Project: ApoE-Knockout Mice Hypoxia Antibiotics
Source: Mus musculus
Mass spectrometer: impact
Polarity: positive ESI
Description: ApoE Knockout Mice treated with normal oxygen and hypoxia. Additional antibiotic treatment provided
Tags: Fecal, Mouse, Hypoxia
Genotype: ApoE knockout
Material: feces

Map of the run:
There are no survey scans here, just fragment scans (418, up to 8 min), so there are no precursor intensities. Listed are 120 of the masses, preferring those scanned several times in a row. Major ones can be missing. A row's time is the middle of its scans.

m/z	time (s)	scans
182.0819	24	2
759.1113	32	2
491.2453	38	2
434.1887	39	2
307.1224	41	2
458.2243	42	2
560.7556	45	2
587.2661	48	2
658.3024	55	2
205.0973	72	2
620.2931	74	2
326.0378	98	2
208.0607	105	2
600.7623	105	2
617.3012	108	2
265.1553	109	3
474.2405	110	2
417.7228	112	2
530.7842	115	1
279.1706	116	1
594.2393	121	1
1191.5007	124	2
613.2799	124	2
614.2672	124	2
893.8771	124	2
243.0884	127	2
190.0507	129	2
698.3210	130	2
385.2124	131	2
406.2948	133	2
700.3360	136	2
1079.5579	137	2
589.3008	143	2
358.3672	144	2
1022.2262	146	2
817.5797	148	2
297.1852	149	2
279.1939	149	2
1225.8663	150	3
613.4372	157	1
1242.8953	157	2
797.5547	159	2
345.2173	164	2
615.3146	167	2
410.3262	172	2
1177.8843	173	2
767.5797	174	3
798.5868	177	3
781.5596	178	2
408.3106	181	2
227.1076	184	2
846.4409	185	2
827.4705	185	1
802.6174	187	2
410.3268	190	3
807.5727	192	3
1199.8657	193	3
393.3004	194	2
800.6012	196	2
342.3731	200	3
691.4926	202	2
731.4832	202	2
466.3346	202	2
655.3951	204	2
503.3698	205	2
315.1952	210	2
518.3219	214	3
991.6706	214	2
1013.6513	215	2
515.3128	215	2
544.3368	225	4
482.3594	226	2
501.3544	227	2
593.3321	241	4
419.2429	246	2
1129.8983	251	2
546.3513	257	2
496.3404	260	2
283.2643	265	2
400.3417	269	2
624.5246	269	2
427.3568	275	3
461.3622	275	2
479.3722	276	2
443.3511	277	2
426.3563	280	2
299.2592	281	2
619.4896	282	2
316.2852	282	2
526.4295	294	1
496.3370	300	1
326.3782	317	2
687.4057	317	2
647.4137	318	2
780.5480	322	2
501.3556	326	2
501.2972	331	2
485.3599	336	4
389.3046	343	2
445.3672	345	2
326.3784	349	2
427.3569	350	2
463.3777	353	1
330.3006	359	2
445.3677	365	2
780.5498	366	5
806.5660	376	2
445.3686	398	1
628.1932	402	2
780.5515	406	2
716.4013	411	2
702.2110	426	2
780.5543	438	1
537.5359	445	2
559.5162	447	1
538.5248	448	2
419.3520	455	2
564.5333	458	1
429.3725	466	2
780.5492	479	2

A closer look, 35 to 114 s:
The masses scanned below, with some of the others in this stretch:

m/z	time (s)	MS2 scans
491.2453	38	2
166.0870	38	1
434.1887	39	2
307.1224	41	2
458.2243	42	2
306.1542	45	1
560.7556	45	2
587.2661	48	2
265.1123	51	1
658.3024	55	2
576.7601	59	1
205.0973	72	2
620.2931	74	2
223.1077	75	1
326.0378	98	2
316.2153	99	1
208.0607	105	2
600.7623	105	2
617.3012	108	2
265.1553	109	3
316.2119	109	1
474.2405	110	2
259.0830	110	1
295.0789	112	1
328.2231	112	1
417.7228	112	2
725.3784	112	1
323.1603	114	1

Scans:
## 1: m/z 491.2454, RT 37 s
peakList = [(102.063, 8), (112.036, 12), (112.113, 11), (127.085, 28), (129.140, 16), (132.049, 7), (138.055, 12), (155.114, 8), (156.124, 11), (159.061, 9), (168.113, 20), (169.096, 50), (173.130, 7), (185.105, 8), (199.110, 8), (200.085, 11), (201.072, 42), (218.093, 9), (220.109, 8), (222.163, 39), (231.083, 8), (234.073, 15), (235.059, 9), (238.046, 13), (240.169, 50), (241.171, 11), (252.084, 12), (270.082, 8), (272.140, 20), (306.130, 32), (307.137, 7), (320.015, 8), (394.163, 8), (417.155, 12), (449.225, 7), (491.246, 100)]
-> By mass alone: 129.140 C7H17N2+, 112.113 C7H14N+. No confident formula. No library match.

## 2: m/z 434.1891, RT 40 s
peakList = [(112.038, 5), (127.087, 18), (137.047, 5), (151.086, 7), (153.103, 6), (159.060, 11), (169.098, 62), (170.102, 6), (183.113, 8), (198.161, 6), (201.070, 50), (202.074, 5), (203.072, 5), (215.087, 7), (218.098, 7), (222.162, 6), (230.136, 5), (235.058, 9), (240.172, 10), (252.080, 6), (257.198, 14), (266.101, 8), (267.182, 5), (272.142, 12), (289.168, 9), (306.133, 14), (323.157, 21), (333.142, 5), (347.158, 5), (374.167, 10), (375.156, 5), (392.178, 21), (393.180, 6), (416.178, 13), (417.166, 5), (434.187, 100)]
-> C17H32N5O4S2+; most likely C17H31N5O4S2 as [M+H]+. No structure assigned. Confidence 0.84.
Peak assignments: m/z 127.087 C6H11N2O+; m/z 151.086 C8H11N2O+; m/z 153.103 C8H13N2O+; m/z 159.060 C6H11N2OS+; m/z 169.098 C8H13N2O2+; m/z 183.113 C9H15N2O2+; m/z 198.161 C10H20N3O+; m/z 222.162 C12H20N3O+; m/z 240.172 C12H22N3O2+ loss of C5H10N2O2S2; m/z 252.080 C11H14N3O2S+; m/z 257.198 C12H25N4O2+ loss of C5H7NO2S2; m/z 266.101 C9H20N3O2S2+ loss of C8H12N2O2; m/z 267.182 C13H23N4O2+ loss of C4H9NO2S2; m/z 306.133 C12H24N3O2S2+ loss of C5H8N2O2; m/z 333.142 C13H25N4O2S2+ loss of C4H7NO2; m/z 347.158 C14H27N4O2S2+ loss of C3H5NO2; m/z 374.167 C15H28N5O2S2+ loss of C2H4O2; m/z 375.156 C15H27N4O3S2+ loss of C2H5NO; m/z 392.178 C15H30N5O3S2+ loss of C2H2O; m/z 416.178 C17H30N5O3S2+ loss of H2O; m/z 417.166 C17H29N4O4S2+ loss of NH3; m/z 434.187 C17H32N5O4S2+ (precursor)

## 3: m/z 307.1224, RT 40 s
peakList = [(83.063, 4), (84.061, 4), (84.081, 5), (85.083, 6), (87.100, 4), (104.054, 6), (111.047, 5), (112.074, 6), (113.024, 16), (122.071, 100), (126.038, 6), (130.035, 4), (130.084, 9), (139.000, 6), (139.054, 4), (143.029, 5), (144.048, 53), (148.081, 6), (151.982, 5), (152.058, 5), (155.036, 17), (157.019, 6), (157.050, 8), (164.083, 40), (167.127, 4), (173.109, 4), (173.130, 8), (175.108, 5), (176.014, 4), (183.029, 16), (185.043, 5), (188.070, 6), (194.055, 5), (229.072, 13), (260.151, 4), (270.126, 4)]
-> Tentative composition C14H19N4O2S+. Confidence 0.53.
Peak assignments: m/z 84.081 C5H10N+; m/z 104.054 C4H10NS+; m/z 122.071 C6H8N3+ loss of C8H11NO2S; m/z 126.038 C6H8NS+ loss of C8H11N3O2; m/z 144.048 C6H10NOS+ loss of C8H9N3O; m/z 157.019 C4H5N4OS+ loss of C10H14O; m/z 164.083 C8H10N3O+ loss of C6H9NOS; m/z 173.109 C11H13N2+ loss of C3H6N2O2S; m/z 185.043 C12H9S+ loss of C2H10N4O2; m/z 188.070 C11H10NO2+ loss of C3H9N3S; m/z 229.072 C11H9N4O2+

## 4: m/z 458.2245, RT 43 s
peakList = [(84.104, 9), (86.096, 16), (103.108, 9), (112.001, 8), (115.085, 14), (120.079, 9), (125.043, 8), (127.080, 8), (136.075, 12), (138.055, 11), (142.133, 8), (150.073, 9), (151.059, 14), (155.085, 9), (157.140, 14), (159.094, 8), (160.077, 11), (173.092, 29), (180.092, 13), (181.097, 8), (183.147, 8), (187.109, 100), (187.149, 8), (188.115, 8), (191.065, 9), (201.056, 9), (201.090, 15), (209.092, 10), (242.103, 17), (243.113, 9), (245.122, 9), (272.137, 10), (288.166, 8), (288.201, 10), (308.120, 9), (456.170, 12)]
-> Tentative composition C24H32N3O6+. The call may need more than this one scan. Confidence 0.54.
Peak assignments: m/z 86.096 C5H12N+; m/z 115.085 C5H11N2O+; m/z 136.075 C8H10NO+; m/z 138.055 C7H8NO2+; m/z 142.133 C7H16N3+; m/z 155.085 C12H11+; m/z 160.077 C10H10NO+; m/z 173.092 C7H13N2O3+; m/z 181.097 C9H13N2O2+; m/z 187.109 C8H15N2O3+; m/z 187.149 C14H19+; m/z 201.056 C12H9O3+; m/z 209.092 C10H13N2O3+; m/z 242.103 C11H16NO5+; m/z 243.113 C14H15N2O2+

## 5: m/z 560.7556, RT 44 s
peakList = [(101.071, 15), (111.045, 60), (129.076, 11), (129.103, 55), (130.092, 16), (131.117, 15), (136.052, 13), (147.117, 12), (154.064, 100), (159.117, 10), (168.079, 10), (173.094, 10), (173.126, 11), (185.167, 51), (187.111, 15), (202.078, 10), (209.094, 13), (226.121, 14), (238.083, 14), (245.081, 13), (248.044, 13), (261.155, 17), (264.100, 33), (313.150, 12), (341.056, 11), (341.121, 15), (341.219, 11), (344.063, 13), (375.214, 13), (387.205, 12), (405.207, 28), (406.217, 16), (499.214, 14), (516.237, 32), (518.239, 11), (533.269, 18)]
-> By mass alone: 147.117 C11H15+, 101.071 C4H9N2O+. No confident formula. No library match.

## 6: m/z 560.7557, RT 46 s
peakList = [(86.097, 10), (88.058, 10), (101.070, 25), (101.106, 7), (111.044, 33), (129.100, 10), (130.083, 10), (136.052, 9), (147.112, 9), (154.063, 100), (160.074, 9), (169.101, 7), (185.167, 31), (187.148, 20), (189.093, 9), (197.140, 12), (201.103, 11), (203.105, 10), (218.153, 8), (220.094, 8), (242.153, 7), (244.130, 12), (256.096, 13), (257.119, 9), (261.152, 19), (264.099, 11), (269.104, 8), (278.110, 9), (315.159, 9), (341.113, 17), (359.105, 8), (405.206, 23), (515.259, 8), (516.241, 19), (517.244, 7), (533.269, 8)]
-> By mass alone: 101.070 C4H9N2O+, 86.097 C5H12N+. No confident formula. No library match.

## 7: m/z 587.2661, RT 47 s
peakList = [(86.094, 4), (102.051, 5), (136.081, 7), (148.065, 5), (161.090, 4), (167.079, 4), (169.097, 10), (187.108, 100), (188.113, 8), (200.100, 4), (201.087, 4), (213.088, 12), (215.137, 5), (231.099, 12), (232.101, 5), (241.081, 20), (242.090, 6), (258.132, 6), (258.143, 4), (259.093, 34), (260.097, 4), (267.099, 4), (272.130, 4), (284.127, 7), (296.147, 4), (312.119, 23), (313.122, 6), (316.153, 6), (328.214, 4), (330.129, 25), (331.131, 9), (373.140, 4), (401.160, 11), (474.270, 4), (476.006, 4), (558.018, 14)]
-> C24H39N6O11+; most likely C24H38N6O11 as [M+H]+. No structure assigned. Confidence 0.89. Class: Polypeptides.
Peak assignments: m/z 169.097 C8H13N2O2+; m/z 187.108 C8H15N2O3+; m/z 201.087 C8H13N2O4+; m/z 258.132 C7H20N3O7+; m/z 258.143 C6H20N5O6+; m/z 312.119 C13H18N3O6+
Ranked candidates for C24H38N6O11 [M+H]+: CC(NC(=O)C1CCCN1C(=O)C(C)NC(=O)C(C)NC(=O)C(CCC(=O)O)NC(=O)C(N)CCC(=O)O)C(=O)O (in silico) (0.20); other (0.80)

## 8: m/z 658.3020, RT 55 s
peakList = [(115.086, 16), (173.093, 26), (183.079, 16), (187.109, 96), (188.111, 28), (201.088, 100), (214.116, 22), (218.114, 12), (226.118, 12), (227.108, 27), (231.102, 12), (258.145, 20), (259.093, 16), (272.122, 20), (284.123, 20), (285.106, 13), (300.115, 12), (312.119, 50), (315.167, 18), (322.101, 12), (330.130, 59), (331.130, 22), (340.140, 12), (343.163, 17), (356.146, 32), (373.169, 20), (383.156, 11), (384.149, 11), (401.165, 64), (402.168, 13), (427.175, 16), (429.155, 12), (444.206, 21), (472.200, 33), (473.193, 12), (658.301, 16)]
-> By mass alone: 115.086 C5H11N2O+. Ranked ion formulas (unconfirmed): C33H49NNaO9S+, score 0.10. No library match.

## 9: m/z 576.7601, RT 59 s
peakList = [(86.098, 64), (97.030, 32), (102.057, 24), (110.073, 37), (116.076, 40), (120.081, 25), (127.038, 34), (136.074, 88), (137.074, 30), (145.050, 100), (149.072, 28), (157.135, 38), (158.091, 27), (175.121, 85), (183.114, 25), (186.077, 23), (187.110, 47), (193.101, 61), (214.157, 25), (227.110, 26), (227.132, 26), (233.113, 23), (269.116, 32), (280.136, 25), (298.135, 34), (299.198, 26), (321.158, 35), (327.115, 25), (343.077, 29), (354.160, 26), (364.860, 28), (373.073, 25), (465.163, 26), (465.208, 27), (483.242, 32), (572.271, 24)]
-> By mass alone: 157.135 C8H17N2O+, 97.030 C5H5O2+. No confident formula. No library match.

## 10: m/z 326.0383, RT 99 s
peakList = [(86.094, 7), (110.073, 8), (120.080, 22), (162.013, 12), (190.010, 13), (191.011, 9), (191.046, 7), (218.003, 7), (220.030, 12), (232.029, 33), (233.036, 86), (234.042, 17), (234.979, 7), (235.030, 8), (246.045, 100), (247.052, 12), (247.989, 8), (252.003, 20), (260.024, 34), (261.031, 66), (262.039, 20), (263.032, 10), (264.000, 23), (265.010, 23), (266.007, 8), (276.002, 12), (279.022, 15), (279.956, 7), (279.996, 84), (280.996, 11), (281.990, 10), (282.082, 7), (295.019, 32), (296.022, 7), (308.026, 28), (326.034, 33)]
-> [M+H]+ of C11H11N5O3S2, probably Urothion, CSc1c(C(O)CO)sc2nc3nc(N)[nH]c(=O)c3nc12. Confidence 0.77.
Peak assignments: m/z 120.080 C8H10N+; m/z 162.013 C7H4N3S+ loss of C4H8N2O3S; m/z 190.010 C5H8N3OS2+ loss of C6H4N2O2; m/z 191.046 C9H7N2O3+ loss of C2H5N3S2; m/z 220.030 C8H6N5OS+ loss of C3H6O2S; m/z 232.029 C9H6N5OS+ loss of C2H6O2S; m/z 246.045 C10H8N5OS+ loss of CH4O2S; m/z 260.024 C10H6N5O2S+; m/z 262.039 C10H8N5O2S+ loss of CH4OS; m/z 264.000 C9H6N5OS2+ (*c1sc2nc3nc(N)[nH]c(=O)c3nc2c1SC); m/z 266.007 C10H8N3O2S2+ loss of CH4N2O; m/z 276.002 C10H6N5OS2+; m/z 279.996 C9H6N5O2S2+ loss of C2H6O; m/z 308.026 C11H10N5O2S2+ loss of H2O
Ranked candidates for C11H11N5O3S2 [M+H]+: Urothion, CSc1c(C(O)CO)sc2nc3nc(N)[nH]c(=O)c3nc12 (0.77); other (0.23)

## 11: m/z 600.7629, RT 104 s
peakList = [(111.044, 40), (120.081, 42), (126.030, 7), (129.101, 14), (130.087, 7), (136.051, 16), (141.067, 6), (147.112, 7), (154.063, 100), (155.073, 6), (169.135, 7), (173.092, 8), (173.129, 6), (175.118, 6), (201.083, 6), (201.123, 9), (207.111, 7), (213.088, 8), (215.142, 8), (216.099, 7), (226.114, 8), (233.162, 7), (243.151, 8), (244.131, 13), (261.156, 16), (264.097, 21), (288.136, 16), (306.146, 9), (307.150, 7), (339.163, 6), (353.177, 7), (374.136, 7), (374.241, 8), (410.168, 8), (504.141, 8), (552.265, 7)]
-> By mass alone: 169.135 C9H17N2O+, 120.081 C8H10N+. Commonly read as 120.081 (phenylalanine immonium), though other structures fit. No confident formula. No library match.

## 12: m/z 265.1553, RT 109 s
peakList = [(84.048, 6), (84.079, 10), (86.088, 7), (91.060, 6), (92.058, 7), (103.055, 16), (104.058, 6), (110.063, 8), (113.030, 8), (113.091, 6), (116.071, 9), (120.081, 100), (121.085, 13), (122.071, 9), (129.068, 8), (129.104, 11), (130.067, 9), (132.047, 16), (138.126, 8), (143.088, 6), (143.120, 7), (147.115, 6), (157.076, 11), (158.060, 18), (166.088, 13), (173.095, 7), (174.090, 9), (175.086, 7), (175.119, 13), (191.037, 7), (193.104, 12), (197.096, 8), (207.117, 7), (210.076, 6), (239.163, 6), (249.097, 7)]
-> C14H21N2O3+; most likely C14H20N2O3 as [M+H]+. No structure assigned. Confidence 0.84.
Peak assignments: m/z 103.055 C8H7+ loss of C6H14N2O3; m/z 116.071 C5H10NO2+ loss of C9H11NO; m/z 120.081 C8H10N+ loss of C6H11NO3; m/z 130.067 C9H8N+ loss of C5H13NO3; m/z 166.088 C9H12NO2+ loss of C5H9NO; m/z 173.095 C12H13O+ loss of C2H8N2O2; m/z 174.090 C11H12NO+ loss of C3H9NO2; m/z 175.086 C10H11N2O+ loss of C4H10O2

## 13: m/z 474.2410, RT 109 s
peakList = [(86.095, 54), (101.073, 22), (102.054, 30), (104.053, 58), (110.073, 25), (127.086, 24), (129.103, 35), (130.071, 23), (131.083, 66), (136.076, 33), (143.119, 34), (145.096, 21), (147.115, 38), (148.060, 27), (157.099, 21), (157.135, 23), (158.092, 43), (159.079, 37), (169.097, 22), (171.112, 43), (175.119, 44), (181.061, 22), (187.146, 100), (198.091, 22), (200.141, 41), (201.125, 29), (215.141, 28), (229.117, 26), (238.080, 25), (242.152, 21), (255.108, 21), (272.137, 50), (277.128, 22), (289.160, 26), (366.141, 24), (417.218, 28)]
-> By mass alone: 145.096 C6H13N2O2+, 143.119 C7H15N2O+. No confident formula. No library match.

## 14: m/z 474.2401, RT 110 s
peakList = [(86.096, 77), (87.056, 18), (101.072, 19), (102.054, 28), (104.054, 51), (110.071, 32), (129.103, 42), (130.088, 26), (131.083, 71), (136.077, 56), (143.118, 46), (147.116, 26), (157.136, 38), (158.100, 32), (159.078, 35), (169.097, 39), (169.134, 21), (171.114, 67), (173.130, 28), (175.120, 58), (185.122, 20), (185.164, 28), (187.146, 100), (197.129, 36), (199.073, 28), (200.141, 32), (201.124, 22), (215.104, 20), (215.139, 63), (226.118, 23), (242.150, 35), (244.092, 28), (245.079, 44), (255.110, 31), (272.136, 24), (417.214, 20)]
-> By mass alone: 130.088 C6H12NO2+, 102.054 C4H8NO2+, 101.072 C4H9N2O+, 87.056 C3H7N2O+, 86.096 C5H12N+. Commonly read as 86.096 (leucine or isoleucine immonium), though other structures fit. No confident formula. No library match.

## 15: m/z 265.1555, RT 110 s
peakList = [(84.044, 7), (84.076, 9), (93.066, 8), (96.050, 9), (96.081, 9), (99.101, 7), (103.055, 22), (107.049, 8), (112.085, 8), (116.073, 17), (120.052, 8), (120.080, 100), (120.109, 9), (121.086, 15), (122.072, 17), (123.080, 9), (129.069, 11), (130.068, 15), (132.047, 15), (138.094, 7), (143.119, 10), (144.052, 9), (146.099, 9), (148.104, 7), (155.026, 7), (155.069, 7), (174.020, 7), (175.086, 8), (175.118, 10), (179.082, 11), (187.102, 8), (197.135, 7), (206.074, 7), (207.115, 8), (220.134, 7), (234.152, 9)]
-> [M+H]+ of C14H20N2O3; a weak lead is Phenylalanylvaline, CC(C)C(NC(=O)C(N)Cc1ccccc1)C(=O)O or something close to it. Confidence 0.56.
Peak assignments: m/z 84.044 C4H6NO+ loss of C10H15NO2; m/z 93.066 C2H9N2O2+ loss of C12H12O; m/z 96.081 C6H10N+ loss of C8H11NO3; m/z 103.055 C8H7+ loss of C6H14N2O3; m/z 107.049 C7H7O+ loss of C7H14N2O2; m/z 120.080 C8H10N+ loss of C6H11NO3; m/z 123.080 C8H11O+ loss of C6H10N2O2; m/z 129.069 C10H9+ loss of C4H12N2O3; m/z 143.119 C7H15N2O+ loss of C7H6O2; m/z 175.086 C10H11N2O+ loss of C4H10O2; m/z 179.082 C9H11N2O2+ loss of C5H10O; m/z 207.115 C11H15N2O2+ loss of C3H6O; m/z 220.134 C13H18NO2+ loss of CH3NO

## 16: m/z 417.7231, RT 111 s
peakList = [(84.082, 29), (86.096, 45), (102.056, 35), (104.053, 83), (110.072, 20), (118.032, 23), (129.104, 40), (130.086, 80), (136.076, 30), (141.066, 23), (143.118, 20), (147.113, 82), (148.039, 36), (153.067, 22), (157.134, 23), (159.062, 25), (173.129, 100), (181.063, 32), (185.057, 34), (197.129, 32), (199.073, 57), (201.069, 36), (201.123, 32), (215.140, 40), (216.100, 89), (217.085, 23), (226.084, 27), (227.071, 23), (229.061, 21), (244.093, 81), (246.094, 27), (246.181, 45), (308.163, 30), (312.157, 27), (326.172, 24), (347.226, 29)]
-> By mass alone: 129.104 C6H13N2O+, 102.056 C4H8NO2+, 86.096 C5H12N+, 84.082 C5H10N+. Commonly read as 86.096 (leucine or isoleucine immonium), 84.082 (lysine or pipecolate immonium), though other structures fit. No confident formula. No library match.

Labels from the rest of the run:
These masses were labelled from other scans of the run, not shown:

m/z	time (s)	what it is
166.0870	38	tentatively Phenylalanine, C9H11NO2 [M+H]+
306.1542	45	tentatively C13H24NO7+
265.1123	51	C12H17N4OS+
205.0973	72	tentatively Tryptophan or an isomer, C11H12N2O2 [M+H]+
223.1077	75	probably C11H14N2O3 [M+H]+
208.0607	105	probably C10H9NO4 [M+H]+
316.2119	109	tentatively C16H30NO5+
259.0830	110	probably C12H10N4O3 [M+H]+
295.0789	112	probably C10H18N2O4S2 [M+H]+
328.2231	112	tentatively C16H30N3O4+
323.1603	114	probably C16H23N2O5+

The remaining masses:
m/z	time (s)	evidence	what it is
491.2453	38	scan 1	no label
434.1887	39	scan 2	probably C17H31N5O4S2 [M+H]+
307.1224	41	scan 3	tentatively C14H19N4O2S+
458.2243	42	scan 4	tentatively C24H32N3O6+
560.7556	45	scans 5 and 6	no label
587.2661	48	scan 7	probably C24H38N6O11 [M+H]+
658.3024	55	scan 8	no label
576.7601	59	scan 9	no label
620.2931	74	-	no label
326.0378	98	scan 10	likely Urothion, C11H11N5O3S2 [M+H]+
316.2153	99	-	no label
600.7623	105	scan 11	no label
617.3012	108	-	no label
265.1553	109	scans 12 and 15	tentatively Phenylalanylvaline or an isomer, C14H20N2O3 [M+H]+
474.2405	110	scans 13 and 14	no label
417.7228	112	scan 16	no label
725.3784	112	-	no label